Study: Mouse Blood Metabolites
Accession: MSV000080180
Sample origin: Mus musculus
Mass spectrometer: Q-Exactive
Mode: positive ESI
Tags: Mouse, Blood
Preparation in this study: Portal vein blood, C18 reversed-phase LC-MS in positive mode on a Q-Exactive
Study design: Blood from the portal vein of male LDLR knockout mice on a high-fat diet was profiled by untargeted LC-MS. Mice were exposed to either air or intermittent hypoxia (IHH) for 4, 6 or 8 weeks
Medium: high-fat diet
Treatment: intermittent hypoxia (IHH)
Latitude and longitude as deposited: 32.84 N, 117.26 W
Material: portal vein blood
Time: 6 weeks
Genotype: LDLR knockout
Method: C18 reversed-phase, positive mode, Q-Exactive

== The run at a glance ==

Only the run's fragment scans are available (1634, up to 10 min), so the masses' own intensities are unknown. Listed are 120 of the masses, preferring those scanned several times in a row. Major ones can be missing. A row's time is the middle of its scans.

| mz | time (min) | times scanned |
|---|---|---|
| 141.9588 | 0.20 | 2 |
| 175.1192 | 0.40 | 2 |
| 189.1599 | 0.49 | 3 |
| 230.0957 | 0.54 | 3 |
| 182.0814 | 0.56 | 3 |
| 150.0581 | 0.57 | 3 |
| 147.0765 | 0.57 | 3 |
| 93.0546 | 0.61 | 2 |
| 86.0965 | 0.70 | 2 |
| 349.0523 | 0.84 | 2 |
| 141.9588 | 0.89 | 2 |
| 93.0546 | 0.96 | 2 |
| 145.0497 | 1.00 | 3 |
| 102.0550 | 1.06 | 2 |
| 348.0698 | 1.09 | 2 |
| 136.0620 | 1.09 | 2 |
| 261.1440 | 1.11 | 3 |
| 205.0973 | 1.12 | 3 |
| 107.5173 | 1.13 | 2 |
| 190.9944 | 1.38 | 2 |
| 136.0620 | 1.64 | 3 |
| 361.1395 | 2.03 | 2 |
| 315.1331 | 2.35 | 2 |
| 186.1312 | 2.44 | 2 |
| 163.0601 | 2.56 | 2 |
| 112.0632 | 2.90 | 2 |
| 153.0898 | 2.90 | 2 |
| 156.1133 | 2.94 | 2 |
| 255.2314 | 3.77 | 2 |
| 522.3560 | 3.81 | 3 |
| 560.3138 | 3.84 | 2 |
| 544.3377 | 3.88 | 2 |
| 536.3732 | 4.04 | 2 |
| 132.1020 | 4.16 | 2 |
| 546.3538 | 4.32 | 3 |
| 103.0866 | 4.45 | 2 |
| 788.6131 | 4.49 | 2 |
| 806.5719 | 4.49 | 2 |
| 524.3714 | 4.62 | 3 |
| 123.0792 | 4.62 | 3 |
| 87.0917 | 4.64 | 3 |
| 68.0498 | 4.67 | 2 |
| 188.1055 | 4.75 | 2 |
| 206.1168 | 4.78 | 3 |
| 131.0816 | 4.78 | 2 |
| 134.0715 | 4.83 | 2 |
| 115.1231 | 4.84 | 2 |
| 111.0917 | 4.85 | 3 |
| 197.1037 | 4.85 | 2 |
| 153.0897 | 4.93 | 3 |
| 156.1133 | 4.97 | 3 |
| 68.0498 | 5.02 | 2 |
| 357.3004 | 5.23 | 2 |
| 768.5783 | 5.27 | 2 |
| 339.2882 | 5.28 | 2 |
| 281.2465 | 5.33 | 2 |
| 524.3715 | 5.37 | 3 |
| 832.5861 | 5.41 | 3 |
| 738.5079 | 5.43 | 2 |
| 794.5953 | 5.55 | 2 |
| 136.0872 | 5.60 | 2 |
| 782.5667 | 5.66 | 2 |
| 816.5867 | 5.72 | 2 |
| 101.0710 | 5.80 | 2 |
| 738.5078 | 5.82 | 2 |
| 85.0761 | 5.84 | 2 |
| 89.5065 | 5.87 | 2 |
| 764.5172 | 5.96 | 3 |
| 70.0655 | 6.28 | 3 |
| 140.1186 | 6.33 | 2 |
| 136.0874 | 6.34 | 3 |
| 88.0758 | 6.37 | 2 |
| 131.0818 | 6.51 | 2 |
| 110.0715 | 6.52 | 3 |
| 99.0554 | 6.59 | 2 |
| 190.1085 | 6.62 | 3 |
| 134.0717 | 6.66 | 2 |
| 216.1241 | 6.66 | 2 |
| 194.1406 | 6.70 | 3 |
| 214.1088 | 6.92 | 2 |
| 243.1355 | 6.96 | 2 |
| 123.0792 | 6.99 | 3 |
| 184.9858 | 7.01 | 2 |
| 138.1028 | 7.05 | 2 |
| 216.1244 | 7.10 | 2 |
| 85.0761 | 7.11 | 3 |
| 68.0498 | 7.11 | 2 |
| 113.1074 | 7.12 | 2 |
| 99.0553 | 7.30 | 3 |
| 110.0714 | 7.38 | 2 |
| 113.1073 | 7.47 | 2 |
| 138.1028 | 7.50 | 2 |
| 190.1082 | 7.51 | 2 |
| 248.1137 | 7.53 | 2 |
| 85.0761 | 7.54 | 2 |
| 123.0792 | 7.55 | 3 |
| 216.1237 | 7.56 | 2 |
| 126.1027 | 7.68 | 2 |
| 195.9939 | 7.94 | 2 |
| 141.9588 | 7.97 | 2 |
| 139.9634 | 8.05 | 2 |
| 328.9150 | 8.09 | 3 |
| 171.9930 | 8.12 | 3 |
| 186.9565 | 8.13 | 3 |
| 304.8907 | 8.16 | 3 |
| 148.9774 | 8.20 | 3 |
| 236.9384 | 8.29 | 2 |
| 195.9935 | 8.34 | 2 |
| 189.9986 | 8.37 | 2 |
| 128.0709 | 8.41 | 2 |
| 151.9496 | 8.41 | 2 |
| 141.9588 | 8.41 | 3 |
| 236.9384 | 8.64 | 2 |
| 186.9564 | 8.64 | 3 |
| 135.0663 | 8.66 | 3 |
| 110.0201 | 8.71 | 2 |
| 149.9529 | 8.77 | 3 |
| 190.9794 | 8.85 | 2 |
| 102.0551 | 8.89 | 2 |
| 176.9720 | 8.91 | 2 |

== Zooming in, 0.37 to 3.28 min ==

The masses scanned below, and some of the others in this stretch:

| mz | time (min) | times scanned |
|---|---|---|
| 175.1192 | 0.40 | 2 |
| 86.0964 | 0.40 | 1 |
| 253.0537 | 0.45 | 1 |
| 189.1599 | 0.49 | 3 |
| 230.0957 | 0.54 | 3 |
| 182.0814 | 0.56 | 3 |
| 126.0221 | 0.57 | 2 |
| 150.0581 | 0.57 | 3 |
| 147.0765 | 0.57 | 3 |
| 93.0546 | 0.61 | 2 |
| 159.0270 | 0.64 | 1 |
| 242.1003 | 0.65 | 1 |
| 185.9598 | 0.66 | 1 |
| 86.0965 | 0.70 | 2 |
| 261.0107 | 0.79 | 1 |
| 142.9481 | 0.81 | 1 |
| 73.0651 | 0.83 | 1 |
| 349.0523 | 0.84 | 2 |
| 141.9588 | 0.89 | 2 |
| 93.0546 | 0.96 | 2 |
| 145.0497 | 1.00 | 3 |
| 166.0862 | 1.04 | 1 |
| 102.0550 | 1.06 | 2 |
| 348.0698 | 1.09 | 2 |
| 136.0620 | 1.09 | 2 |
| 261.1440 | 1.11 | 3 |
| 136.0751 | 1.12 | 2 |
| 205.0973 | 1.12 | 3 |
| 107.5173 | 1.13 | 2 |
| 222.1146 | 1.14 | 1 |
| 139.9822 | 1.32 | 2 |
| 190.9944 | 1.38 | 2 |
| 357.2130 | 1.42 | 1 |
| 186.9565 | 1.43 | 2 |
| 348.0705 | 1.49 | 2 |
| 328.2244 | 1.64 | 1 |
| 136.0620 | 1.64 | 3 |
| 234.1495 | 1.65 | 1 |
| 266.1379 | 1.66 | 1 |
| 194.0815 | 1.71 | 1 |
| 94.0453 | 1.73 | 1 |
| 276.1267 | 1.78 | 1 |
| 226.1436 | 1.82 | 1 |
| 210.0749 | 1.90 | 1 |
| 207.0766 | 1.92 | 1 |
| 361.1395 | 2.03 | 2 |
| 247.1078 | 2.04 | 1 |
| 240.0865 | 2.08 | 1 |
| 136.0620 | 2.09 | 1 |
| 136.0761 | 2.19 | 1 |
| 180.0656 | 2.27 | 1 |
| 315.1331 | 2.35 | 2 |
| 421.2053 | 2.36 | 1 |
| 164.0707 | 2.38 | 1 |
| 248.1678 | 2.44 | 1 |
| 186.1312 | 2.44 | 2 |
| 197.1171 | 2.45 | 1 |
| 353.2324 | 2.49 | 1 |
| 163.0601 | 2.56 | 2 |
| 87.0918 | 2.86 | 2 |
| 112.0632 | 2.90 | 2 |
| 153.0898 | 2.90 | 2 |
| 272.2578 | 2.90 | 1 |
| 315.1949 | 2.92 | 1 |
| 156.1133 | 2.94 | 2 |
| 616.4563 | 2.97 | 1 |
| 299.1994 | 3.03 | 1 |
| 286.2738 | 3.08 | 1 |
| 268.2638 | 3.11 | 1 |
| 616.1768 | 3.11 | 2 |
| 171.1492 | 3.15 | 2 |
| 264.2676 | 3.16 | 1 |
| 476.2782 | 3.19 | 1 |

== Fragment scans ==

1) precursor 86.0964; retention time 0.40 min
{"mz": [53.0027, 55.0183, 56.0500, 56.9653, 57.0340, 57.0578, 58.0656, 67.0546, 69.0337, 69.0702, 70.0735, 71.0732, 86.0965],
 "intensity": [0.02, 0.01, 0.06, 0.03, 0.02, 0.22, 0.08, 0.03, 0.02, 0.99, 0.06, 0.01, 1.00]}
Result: Composition C5H12N+; not identified further.
Peaks:
  56.0500 C3H6N+ (loss of C2H6)
  58.0656 C3H8N+ (loss of C2H4)
  69.0702 C5H9+ (loss of NH3)
  86.0965 C5H12N+ (precursor)

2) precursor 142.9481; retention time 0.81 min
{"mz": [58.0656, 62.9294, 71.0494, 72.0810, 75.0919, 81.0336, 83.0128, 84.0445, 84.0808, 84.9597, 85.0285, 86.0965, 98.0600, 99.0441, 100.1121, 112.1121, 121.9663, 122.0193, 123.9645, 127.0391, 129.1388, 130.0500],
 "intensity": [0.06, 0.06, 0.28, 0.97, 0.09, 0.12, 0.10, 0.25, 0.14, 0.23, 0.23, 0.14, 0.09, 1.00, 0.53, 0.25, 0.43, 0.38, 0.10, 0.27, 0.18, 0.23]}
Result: No annotation.

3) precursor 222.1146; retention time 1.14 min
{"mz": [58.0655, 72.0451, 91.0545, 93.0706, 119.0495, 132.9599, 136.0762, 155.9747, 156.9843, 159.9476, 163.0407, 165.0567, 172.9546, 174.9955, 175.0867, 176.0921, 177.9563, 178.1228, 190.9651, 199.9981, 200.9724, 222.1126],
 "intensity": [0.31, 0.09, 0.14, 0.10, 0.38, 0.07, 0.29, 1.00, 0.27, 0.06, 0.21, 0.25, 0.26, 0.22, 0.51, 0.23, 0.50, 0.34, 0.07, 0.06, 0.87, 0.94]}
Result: Mass differences fit C3H9N to 163.0407. By mass alone: 136.0762 C8H10NO+, 93.0706 C7H9+, 91.0545 C7H7+, 72.0451 C3H6NO+, 58.0655 C3H8N+. Possible markers: 136.0762 (tyrosine immonium).

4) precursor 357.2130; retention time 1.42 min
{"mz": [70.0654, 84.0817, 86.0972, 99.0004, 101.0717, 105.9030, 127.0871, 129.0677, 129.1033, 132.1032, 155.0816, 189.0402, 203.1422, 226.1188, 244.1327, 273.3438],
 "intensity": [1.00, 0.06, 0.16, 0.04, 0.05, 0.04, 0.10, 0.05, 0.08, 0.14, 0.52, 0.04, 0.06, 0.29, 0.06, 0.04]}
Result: C16H29N4O5+; most likely C16H28N4O5 as [M+H]+. No structure assigned.
Possible structures for C16H28N4O5 [M+H]+ (probability):
  CC(C)CC(NC(=O)C(C)NC(=O)CNC(=O)C1CCCN1)C(=O)O (in silico): 0.12
  CCC(C)C(NC(=O)C(C)NC(=O)CNC(=O)C1CCCN1)C(=O)O (in silico): 0.06
  something else: 0.82
Peaks:
  70.0654 C4H8N+
  84.0817 C5H10N+
  86.0972 C5H12N+
  101.0717 C4H9N2O+
  127.0871 C6H11N2O+
  129.1033 C6H13N2O+
  155.0816 C7H11N2O2+
  189.0402 C8H5N4O2+
  203.1422 C14H19O+
  226.1188 C10H16N3O3+
  244.1327 C15H18NO2+

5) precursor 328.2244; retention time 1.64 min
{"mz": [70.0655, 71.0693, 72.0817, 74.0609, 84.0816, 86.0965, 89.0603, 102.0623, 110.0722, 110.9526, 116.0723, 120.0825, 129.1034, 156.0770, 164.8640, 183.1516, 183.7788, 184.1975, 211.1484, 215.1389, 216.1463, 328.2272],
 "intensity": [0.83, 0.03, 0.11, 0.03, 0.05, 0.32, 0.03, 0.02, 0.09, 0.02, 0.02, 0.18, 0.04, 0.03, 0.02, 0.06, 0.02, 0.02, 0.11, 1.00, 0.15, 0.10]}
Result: C16H30N3O4+; most likely C16H29N3O4 as [M+H]+. No structure assigned.
Possible structures for C16H29N3O4 [M+H]+ (probability):
  Ile-Pro-Val, CCC(C)C(N)C(=O)N1CCCC1C(=O)NC(C(=O)O)C(C)C: 0.28
  Leu-Pro-Val, CC(C)CC(N)C(=O)N1CCCC1C(=O)NC(C(=O)O)C(C)C: 0.10
  CCC(C)C(NC(=O)C1CCCN1C(=O)C(N)C(C)C)C(=O)O: 0.03
  something else: 0.59
Peaks:
  70.0655 C4H8N+
  72.0817 C4H10N+
  84.0816 C5H10N+
  86.0965 C5H12N+
  110.0722 C5H8N3+
  129.1034 C6H13N2O+
  215.1389 C10H19N2O3+
  328.2272 C16H30N3O4+ (precursor)

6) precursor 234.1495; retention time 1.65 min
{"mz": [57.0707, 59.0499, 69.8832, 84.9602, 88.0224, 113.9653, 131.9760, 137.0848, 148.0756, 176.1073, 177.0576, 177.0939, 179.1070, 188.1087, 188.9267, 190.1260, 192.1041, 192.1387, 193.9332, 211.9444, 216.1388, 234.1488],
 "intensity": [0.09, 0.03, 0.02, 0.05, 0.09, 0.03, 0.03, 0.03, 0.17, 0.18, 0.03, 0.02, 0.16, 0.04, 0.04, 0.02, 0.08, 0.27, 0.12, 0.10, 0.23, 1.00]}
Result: Composition C14H20NO2+; not identified further.
Peaks:
  57.0707 C4H9+
  59.0499 C3H7O+
  148.0756 C9H10NO+ (loss of C5H10O)
  176.1073 C11H14NO+ (loss of C3H6O)
  179.1070 C11H15O2+ (loss of C3H5N)
  192.1387 C12H18NO+ (loss of C2H2O)
  216.1388 C14H18NO+ (loss of H2O)
  234.1488 C14H20NO2+ (precursor)

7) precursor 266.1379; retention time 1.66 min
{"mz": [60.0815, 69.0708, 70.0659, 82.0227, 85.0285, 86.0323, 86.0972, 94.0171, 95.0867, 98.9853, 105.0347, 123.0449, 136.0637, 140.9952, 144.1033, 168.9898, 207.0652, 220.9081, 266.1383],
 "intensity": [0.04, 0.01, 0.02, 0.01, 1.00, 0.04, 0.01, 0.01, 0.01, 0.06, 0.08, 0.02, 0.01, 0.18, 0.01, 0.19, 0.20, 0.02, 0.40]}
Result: C14H20NO4, [M]+: Benzoyl-carnitine or an isomer (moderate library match). c1cccc(C(=O)OC(CC(=O)O)C[N+](C)(C)C)c1.
Peaks:
  60.0815 C3H10N+
  85.0285 C4H5O2+
  105.0347 C7H5O+
  123.0449 C7H7O2+
  207.0652 C11H11O4+ (loss of C3H9N)
  266.1383 C14H20NO4+ (precursor)

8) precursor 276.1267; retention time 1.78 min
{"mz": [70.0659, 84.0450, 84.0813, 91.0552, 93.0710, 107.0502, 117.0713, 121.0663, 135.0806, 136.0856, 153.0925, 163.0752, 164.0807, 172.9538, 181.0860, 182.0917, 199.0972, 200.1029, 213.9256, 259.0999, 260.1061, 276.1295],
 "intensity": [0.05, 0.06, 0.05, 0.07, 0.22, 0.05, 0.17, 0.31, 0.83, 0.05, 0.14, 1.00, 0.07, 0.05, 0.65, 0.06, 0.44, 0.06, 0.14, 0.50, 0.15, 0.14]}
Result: C12H22NO4S+; most likely C12H18O4S as [M+NH4]+. No structure assigned.
Peaks:
  91.0552 C7H7+
  93.0710 C7H9+
  107.0502 C7H7O+
  135.0806 C9H11O+
  163.0752 C10H11O2+
  181.0860 C10H13O3+
  199.0972 C10H15O4+ (loss of C2H7NS)
  259.0999 C12H19O4S+ (loss of NH3)
  276.1295 C12H22NO4S+ (precursor)

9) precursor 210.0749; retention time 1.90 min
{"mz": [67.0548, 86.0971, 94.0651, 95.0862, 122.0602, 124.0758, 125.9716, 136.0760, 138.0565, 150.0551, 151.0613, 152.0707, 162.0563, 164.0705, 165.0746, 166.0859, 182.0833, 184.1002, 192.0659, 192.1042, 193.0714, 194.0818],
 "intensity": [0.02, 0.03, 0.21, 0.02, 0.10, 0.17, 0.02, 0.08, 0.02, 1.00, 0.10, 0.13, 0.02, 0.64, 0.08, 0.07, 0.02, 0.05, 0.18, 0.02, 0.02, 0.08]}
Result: Composition C10H12NO4+; not identified further.
Peaks:
  94.0651 C6H8N+
  122.0602 C7H8NO+ (loss of C3H4O3)
  124.0758 C7H10NO+ (loss of C3H2O3)
  136.0760 C8H10NO+ (loss of C2H2O3)
  150.0551 C8H8NO2+ (loss of C2H4O2)
  152.0707 C8H10NO2+ (loss of C2H2O2)
  164.0705 C9H10NO2+ (loss of CH2O2)
  166.0859 C9H12NO2+ (loss of CO2)
  192.0659 C10H10NO3+ (loss of H2O)

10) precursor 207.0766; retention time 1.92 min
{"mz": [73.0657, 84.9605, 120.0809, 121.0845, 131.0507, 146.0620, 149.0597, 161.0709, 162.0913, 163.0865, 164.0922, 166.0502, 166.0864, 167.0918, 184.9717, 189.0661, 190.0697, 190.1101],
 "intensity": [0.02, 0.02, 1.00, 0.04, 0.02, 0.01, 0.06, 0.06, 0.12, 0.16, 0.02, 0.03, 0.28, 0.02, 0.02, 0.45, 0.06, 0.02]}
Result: Composition C10H11N2O3+; not identified further.
Peaks:
  120.0809 C8H10N+ (loss of C2HNO3)
  149.0597 C9H9O2+ (loss of CH2N2O)
  161.0709 C9H9N2O+ (loss of CH2O2)
  163.0865 C9H11N2O+ (loss of CO2)
  189.0661 C10H9N2O2+ (loss of H2O)

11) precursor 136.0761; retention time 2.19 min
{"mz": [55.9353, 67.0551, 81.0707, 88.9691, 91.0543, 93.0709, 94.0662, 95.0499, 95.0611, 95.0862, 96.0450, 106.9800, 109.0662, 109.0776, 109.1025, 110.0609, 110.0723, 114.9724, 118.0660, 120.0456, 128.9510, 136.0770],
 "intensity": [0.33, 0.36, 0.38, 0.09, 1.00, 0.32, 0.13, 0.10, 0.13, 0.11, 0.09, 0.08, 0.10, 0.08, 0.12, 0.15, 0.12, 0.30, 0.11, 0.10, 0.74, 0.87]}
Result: Composition C8H10NO+; not identified further.
Peaks:
  67.0551 C5H7+ (loss of C3H3NO)
  81.0707 C6H9+ (loss of C2HNO)
  91.0543 C7H7+ (loss of CH3NO)
  93.0709 C7H9+ (loss of HNCO)
  94.0662 C6H8N+ (loss of C2H2O)
  95.0499 C6H7O+ (loss of C2H3N)
  96.0450 C5H6NO+ (loss of C3H4)
  110.0609 C6H8NO+ (loss of C2H2)
  118.0660 C8H8N+ (loss of H2O)
  136.0770 C8H10NO+ (precursor)

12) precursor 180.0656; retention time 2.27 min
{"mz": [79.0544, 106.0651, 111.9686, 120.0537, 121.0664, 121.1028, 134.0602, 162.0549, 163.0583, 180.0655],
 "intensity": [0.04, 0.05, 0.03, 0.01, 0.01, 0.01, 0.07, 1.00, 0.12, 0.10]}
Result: C9H10NO3+; most likely C9H9NO3 as [M+H]+. No structure assigned.
Peaks:
  79.0544 C6H7+
  106.0651 C7H8N+ (loss of C2H2O3)
  134.0602 C8H8NO+ (loss of CH2O2)
  162.0549 C9H8NO2+ (loss of H2O)
  180.0655 C9H10NO3+ (precursor)

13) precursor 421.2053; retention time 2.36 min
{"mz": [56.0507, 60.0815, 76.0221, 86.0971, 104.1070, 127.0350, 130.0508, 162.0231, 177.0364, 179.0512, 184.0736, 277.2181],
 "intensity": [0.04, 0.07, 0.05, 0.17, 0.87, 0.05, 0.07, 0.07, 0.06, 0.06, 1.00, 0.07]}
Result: By mass alone: 130.0508 C5H8NO3+, 104.1070 C5H14NO+, 86.0971 C5H12N+, 60.0815 C3H10N+. Possible markers: 104.1070 (choline).

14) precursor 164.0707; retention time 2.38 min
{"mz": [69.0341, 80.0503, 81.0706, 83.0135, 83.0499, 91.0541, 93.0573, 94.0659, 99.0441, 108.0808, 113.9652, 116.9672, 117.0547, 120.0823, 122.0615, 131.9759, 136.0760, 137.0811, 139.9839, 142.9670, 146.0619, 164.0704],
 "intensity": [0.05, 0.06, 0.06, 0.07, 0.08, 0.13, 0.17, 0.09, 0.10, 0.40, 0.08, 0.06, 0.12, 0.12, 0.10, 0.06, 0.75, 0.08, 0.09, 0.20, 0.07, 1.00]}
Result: Composition C9H10NO2+; not identified further.
Peaks:
  69.0341 C4H5O+ (loss of C5H5NO)
  80.0503 C5H6N+ (loss of C4H4O2)
  81.0706 C6H9+ (loss of C3HNO2)
  83.0135 C4H3O2+ (loss of C5H7N)
  83.0499 C5H7O+ (loss of C4H3NO)
  91.0541 C7H7+ (loss of C2H3NO2)
  93.0573 C6H7N+•
  94.0659 C6H8N+ (loss of C3H2O2)
  99.0441 C5H7O2+ (loss of C4H3N)
  108.0808 C7H10N+ (loss of C2O2)
  136.0760 C8H10NO+ (loss of CO)
  164.0704 C9H10NO2+ (precursor)

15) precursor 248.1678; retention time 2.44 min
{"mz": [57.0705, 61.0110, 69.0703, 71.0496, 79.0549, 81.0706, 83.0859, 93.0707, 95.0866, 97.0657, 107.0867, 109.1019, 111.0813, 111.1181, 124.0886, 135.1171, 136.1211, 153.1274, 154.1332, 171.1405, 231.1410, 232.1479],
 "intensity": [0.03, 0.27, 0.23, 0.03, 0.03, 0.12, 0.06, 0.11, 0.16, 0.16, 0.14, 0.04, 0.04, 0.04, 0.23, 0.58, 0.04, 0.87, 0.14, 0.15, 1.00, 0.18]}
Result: Composition C12H26NO2S+; not identified further.
Peaks:
  61.0110 C2H5S+
  69.0703 C5H9+
  81.0706 C6H9+
  83.0859 C6H11+
  93.0707 C7H9+
  95.0866 C7H11+
  97.0657 C6H9O+
  135.1171 C10H15+
  153.1274 C10H17O+
  231.1410 C12H23O2S+ (loss of NH3)

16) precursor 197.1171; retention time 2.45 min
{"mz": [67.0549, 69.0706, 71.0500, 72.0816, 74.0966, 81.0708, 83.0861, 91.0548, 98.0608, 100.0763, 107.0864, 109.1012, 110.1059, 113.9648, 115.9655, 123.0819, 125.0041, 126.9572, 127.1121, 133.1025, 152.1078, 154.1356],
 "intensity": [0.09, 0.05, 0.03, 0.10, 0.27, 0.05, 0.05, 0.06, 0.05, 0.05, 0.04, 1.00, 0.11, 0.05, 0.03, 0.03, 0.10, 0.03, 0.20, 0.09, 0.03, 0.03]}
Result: Composition C11H17O3+; not identified further. May be an in-source fragment.
Peaks:
  67.0549 C5H7+
  69.0706 C5H9+
  81.0708 C6H9+
  83.0861 C6H11+
  91.0548 C7H7+
  109.1012 C8H13+ (loss of C3H4O3)
  127.1121 C8H15O+ (loss of C3H2O2)

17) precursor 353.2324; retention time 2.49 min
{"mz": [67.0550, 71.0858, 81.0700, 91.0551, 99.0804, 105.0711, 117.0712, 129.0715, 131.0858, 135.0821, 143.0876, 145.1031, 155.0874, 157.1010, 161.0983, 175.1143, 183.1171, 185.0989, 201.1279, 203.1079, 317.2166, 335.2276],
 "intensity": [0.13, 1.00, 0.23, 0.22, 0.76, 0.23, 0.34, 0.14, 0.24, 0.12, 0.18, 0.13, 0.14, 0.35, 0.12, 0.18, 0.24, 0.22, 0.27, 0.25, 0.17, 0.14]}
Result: Composition C20H33O5+; not identified further. This ion alone may not settle the call.
Peaks:
  67.0550 C5H7+
  71.0858 C5H11+
  81.0700 C6H9+
  91.0551 C7H7+
  99.0804 C6H11O+
  131.0858 C10H11+
  157.1010 C12H13+
  183.1171 C14H15+

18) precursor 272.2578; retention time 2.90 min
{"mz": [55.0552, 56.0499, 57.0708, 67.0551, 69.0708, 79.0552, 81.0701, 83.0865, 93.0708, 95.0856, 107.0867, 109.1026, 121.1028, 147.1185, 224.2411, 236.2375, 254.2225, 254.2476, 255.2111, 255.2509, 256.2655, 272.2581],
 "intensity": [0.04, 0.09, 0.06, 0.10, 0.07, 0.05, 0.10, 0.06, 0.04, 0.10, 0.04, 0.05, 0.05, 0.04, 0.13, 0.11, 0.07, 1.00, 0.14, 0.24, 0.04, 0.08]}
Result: C16H34NO2+; most likely C16H33NO2 as [M+H]+. No structure assigned.
Peaks:
  55.0552 C4H7+
  56.0499 C3H6N+
  57.0708 C4H9+
  67.0551 C5H7+
  69.0708 C5H9+
  79.0552 C6H7+
  81.0701 C6H9+
  83.0865 C6H11+
  93.0708 C7H9+
  95.0856 C7H11+
  107.0867 C8H11+
  236.2375 C16H30N+ (loss of 2 H2O)
  254.2476 C16H32NO+ (loss of H2O)
  272.2581 C16H34NO2+ (precursor)

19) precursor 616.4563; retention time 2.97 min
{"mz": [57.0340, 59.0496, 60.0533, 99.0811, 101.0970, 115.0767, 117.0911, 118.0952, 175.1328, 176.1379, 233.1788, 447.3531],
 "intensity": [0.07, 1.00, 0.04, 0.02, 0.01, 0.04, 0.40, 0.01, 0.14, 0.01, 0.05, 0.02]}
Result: Ranked ion formulas (unconfirmed): C37H62NO6+ 0.52. Assuming C37H62NO6+: peaks explained: 175.1328 C9H19O3+, 117.0911 C6H13O2+, 59.0496 C3H7O+, 57.0340 C3H5O+.

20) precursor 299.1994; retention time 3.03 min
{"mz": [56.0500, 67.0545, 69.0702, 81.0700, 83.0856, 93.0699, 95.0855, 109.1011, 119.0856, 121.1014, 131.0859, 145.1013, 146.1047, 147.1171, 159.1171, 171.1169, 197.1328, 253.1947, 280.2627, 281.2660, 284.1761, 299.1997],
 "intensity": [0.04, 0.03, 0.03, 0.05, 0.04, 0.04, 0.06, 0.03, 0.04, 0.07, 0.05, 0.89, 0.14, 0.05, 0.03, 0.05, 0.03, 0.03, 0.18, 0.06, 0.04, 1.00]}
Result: Composition C20H27O2+; not identified further.
Possible structures (probability):
  CC(C)(O)c1ccc2c(c1)CCC1C(C)(C(=O)O)CCCC21C as [M+H-H2O]+: 0.24
  C=CCc1ccc2c(c1)CCC1C(C)(C(=O)O)CCCC21C as [M+H]+: 0.05
  3,4-didehydroretinoic acid, CC(C=CC1=C(C)C=CCC1(C)C)=CC=CC(C)=CC(=O)O as [M+H]+: 0.04
  something else: 0.67
Peaks:
  81.0700 C6H9+
  83.0856 C6H11+
  93.0699 C7H9+
  95.0855 C7H11+
  119.0856 C9H11+
  121.1014 C9H13+
  131.0859 C10H11+
  145.1013 C11H13+
  147.1171 C11H15+
  171.1169 C13H15+
  299.1997 C20H27O2+ (precursor)

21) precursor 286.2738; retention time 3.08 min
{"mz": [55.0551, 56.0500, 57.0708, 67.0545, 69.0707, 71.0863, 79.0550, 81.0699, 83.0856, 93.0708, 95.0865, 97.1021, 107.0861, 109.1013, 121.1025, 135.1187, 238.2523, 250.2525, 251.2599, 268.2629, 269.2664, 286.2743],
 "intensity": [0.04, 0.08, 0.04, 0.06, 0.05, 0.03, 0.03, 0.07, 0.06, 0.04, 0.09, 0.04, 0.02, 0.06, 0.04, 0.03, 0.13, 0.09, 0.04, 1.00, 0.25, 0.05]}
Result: [M+H]+ of C17H35NO2; a weak lead is 1-aminoheptadec-3-ene-1,2-diol, CCCCCCCCCCCCCC=CC(O)C(N)O or something close to it.
Peaks:
  55.0551 C4H7+
  56.0500 C3H6N+
  57.0708 C4H9+
  67.0545 C5H7+
  69.0707 C5H9+
  81.0699 C6H9+
  83.0856 C6H11+
  95.0865 C7H11+
  109.1013 C8H13+
  238.2523 C16H32N+ (loss of CH4O2)
  250.2525 C17H32N+ (loss of 2 H2O)
  268.2629 C17H34NO+ (loss of H2O)
  286.2743 C17H36NO2+ (precursor)

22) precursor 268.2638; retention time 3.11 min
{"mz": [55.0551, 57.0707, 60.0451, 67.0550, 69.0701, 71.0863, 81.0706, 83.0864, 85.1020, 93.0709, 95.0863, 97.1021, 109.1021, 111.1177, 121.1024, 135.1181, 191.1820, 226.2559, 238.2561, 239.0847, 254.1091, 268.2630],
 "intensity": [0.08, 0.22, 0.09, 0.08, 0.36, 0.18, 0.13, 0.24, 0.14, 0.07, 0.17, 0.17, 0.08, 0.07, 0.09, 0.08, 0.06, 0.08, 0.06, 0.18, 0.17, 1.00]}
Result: Appears at about the same time as scan 21, and together they fit one molecule, C17H35NO2, as [M+H]+ there and [M+H-H2O]+ here. That would make the ion C17H34NO+.
Peaks:
  55.0551 C4H7+
  57.0707 C4H9+
  60.0451 C2H6NO+
  67.0550 C5H7+
  69.0701 C5H9+
  71.0863 C5H11+
  81.0706 C6H9+
  83.0864 C6H11+
  85.1020 C6H13+
  93.0709 C7H9+
  95.0863 C7H11+
  97.1021 C7H13+
  109.1021 C8H13+
  111.1177 C8H15+
  268.2630 C17H34NO+ (precursor)

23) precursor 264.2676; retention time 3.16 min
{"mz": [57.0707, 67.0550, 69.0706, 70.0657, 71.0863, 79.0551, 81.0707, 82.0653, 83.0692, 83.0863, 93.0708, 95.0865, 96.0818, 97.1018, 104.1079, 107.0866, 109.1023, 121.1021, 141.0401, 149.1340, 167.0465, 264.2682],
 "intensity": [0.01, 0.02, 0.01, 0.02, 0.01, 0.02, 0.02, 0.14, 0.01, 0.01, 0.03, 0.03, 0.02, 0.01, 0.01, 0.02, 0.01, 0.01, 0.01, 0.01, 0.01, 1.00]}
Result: Composition C18H34N+; not identified further.
Peaks:
  57.0707 C4H9+
  67.0550 C5H7+
  69.0706 C5H9+
  70.0657 C4H8N+
  71.0863 C5H11+
  79.0551 C6H7+
  81.0707 C6H9+
  82.0653 C5H8N+
  83.0863 C6H11+
  93.0708 C7H9+
  95.0865 C7H11+
  96.0818 C6H10N+
  97.1018 C7H13+
  107.0866 C8H11+
  109.1023 C8H13+
  121.1021 C9H13+
  264.2682 C18H34N+ (precursor)

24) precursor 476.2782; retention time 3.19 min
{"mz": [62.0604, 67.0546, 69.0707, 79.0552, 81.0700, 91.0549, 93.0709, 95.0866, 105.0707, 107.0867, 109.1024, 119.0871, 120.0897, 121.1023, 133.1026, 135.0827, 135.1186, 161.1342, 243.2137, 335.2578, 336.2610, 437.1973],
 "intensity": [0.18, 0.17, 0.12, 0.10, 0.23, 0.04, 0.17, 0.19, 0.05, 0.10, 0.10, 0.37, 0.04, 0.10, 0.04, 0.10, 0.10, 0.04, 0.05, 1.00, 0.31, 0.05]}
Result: lysophosphatidylethanolamine; LPE 18:3; C23H42NO7P; [M+H]+.
Peaks:
  62.0604 C2H8NO+
  67.0546 C5H7+
  69.0707 C5H9+
  79.0552 C6H7+
  81.0700 C6H9+
  93.0709 C7H9+
  95.0866 C7H11+
  105.0707 C8H9+
  107.0867 C8H11+
  121.1023 C9H13+
  335.2578 C21H35O3+

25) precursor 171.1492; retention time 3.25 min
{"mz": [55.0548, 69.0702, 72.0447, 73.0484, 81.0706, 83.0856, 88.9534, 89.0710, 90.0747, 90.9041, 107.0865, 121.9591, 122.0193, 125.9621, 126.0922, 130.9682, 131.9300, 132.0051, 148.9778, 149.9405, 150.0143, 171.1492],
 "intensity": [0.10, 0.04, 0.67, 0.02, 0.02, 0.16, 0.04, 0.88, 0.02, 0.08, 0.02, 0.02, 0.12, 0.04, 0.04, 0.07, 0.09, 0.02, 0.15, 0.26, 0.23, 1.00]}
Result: Tentatively 3-Cyclohexyl-1,1-dimethylurea, CN(C)C(=O)NC1CCCCC1 (C9H18N2O, [M+H]+).
Possible structures for C9H18N2O [M+H]+ (probability):
  3-Cyclohexyl-1,1-dimethylurea, CN(C)C(=O)NC1CCCCC1: 0.61
  something else: 0.39
Peaks:
  55.0548 C4H7+
  69.0702 C5H9+
  72.0447 C3H6NO+ (loss of C6H13N)
  83.0856 C6H11+ (loss of C3H8N2O)
  89.0710 C3H9N2O+ (loss of C6H10)
  126.0922 C7H12NO+ (loss of C2H7N)
  171.1492 C9H19N2O+ (precursor)

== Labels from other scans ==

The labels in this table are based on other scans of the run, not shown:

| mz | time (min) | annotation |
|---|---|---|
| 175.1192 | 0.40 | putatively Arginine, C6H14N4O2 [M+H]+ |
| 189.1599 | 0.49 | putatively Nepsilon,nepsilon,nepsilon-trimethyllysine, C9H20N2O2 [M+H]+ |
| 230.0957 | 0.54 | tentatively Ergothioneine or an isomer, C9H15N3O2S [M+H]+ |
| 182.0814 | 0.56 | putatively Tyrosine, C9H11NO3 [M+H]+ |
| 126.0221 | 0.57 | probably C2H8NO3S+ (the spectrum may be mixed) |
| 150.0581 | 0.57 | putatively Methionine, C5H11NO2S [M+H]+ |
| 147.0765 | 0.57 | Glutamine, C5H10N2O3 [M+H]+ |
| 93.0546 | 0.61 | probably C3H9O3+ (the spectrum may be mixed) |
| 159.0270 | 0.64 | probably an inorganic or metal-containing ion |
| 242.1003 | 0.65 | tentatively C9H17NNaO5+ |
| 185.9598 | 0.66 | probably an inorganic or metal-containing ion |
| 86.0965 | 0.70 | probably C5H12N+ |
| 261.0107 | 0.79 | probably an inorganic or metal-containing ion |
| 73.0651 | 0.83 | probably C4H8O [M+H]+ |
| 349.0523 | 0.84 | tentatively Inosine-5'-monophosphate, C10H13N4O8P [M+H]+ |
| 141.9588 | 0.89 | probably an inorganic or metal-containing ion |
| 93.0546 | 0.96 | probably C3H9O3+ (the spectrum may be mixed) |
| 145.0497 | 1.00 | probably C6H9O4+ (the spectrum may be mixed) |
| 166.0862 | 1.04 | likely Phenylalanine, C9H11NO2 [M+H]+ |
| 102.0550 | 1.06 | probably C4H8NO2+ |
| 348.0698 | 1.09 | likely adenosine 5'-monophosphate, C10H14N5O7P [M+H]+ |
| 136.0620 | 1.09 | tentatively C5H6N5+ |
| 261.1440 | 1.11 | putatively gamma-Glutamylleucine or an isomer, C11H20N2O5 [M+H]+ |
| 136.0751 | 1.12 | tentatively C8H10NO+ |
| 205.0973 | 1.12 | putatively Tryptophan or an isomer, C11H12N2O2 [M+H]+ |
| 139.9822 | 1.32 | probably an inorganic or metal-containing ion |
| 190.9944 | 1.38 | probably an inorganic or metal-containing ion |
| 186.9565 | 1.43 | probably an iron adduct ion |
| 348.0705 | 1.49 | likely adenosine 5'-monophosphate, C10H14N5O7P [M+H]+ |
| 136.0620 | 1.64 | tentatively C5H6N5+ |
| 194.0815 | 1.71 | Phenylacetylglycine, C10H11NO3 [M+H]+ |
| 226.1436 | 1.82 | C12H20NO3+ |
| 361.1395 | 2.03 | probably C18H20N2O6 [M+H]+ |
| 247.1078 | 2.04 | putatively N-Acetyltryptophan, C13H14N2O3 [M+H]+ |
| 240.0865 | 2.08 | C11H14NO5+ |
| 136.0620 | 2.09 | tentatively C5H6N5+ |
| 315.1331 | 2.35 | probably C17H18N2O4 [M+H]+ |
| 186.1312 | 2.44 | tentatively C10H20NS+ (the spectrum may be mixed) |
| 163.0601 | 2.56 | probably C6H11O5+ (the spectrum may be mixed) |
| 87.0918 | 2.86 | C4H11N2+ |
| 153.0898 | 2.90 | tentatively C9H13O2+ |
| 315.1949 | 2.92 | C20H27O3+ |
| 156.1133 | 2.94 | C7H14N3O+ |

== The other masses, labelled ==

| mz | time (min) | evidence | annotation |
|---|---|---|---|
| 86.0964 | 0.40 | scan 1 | C5H12N+ |
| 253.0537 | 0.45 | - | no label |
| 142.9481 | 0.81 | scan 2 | no label |
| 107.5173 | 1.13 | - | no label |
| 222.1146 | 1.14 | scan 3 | no label |
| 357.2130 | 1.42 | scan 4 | probably C16H28N4O5 [M+H]+ |
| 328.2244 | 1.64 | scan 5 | probably C16H29N3O4 [M+H]+ |
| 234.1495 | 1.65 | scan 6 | C14H20NO2+ |
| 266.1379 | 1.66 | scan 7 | tentatively Benzoyl-carnitine or an isomer, C14H20NO4 [M]+ |
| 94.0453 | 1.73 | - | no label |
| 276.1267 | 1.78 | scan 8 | probably C12H18O4S [M+NH4]+ |
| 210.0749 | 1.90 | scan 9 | C10H12NO4+ |
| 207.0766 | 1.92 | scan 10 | C10H11N2O3+ |
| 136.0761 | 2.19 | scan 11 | C8H10NO+ |
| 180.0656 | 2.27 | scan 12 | probably C9H9NO3 [M+H]+ |
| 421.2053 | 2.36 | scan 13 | no label |
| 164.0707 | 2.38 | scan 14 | C9H10NO2+ |
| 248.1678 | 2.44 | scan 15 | C12H26NO2S+ |
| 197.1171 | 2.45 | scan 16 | probably C11H17O3+ |
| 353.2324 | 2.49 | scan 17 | probably C20H33O5+ |
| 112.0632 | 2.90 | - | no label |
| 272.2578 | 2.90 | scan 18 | probably C16H33NO2 [M+H]+ |
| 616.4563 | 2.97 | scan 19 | no label |
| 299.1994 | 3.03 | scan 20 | C20H27O2+ |
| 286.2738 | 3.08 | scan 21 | tentatively 1-aminoheptadec-3-ene-1,2-diol or an isomer, C17H35NO2 [M+H]+ |
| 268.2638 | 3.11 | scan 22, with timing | probably [M+H-H2O]+ of the molecule that gives 286.2738 (tentatively 1-aminoheptadec-3-ene-1,2-diol or an isomer) |
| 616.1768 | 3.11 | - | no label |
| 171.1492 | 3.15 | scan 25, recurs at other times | tentatively 3-Cyclohexyl-1,1-dimethylurea, C9H18N2O [M+H]+ (perhaps background, or a peak's tail) |
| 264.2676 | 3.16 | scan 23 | C18H34N+ |
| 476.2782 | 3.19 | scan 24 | LPE 18:3, C23H42NO7P [M+H]+ |

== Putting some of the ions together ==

- At 3.08 min, 2 masses probably come from one molecule, tentatively 1-aminoheptadec-3-ene-1,2-diol or an isomer (C17H35NO2): 286.2738 [M+H]+ and 268.2638 [M+H-H2O]+.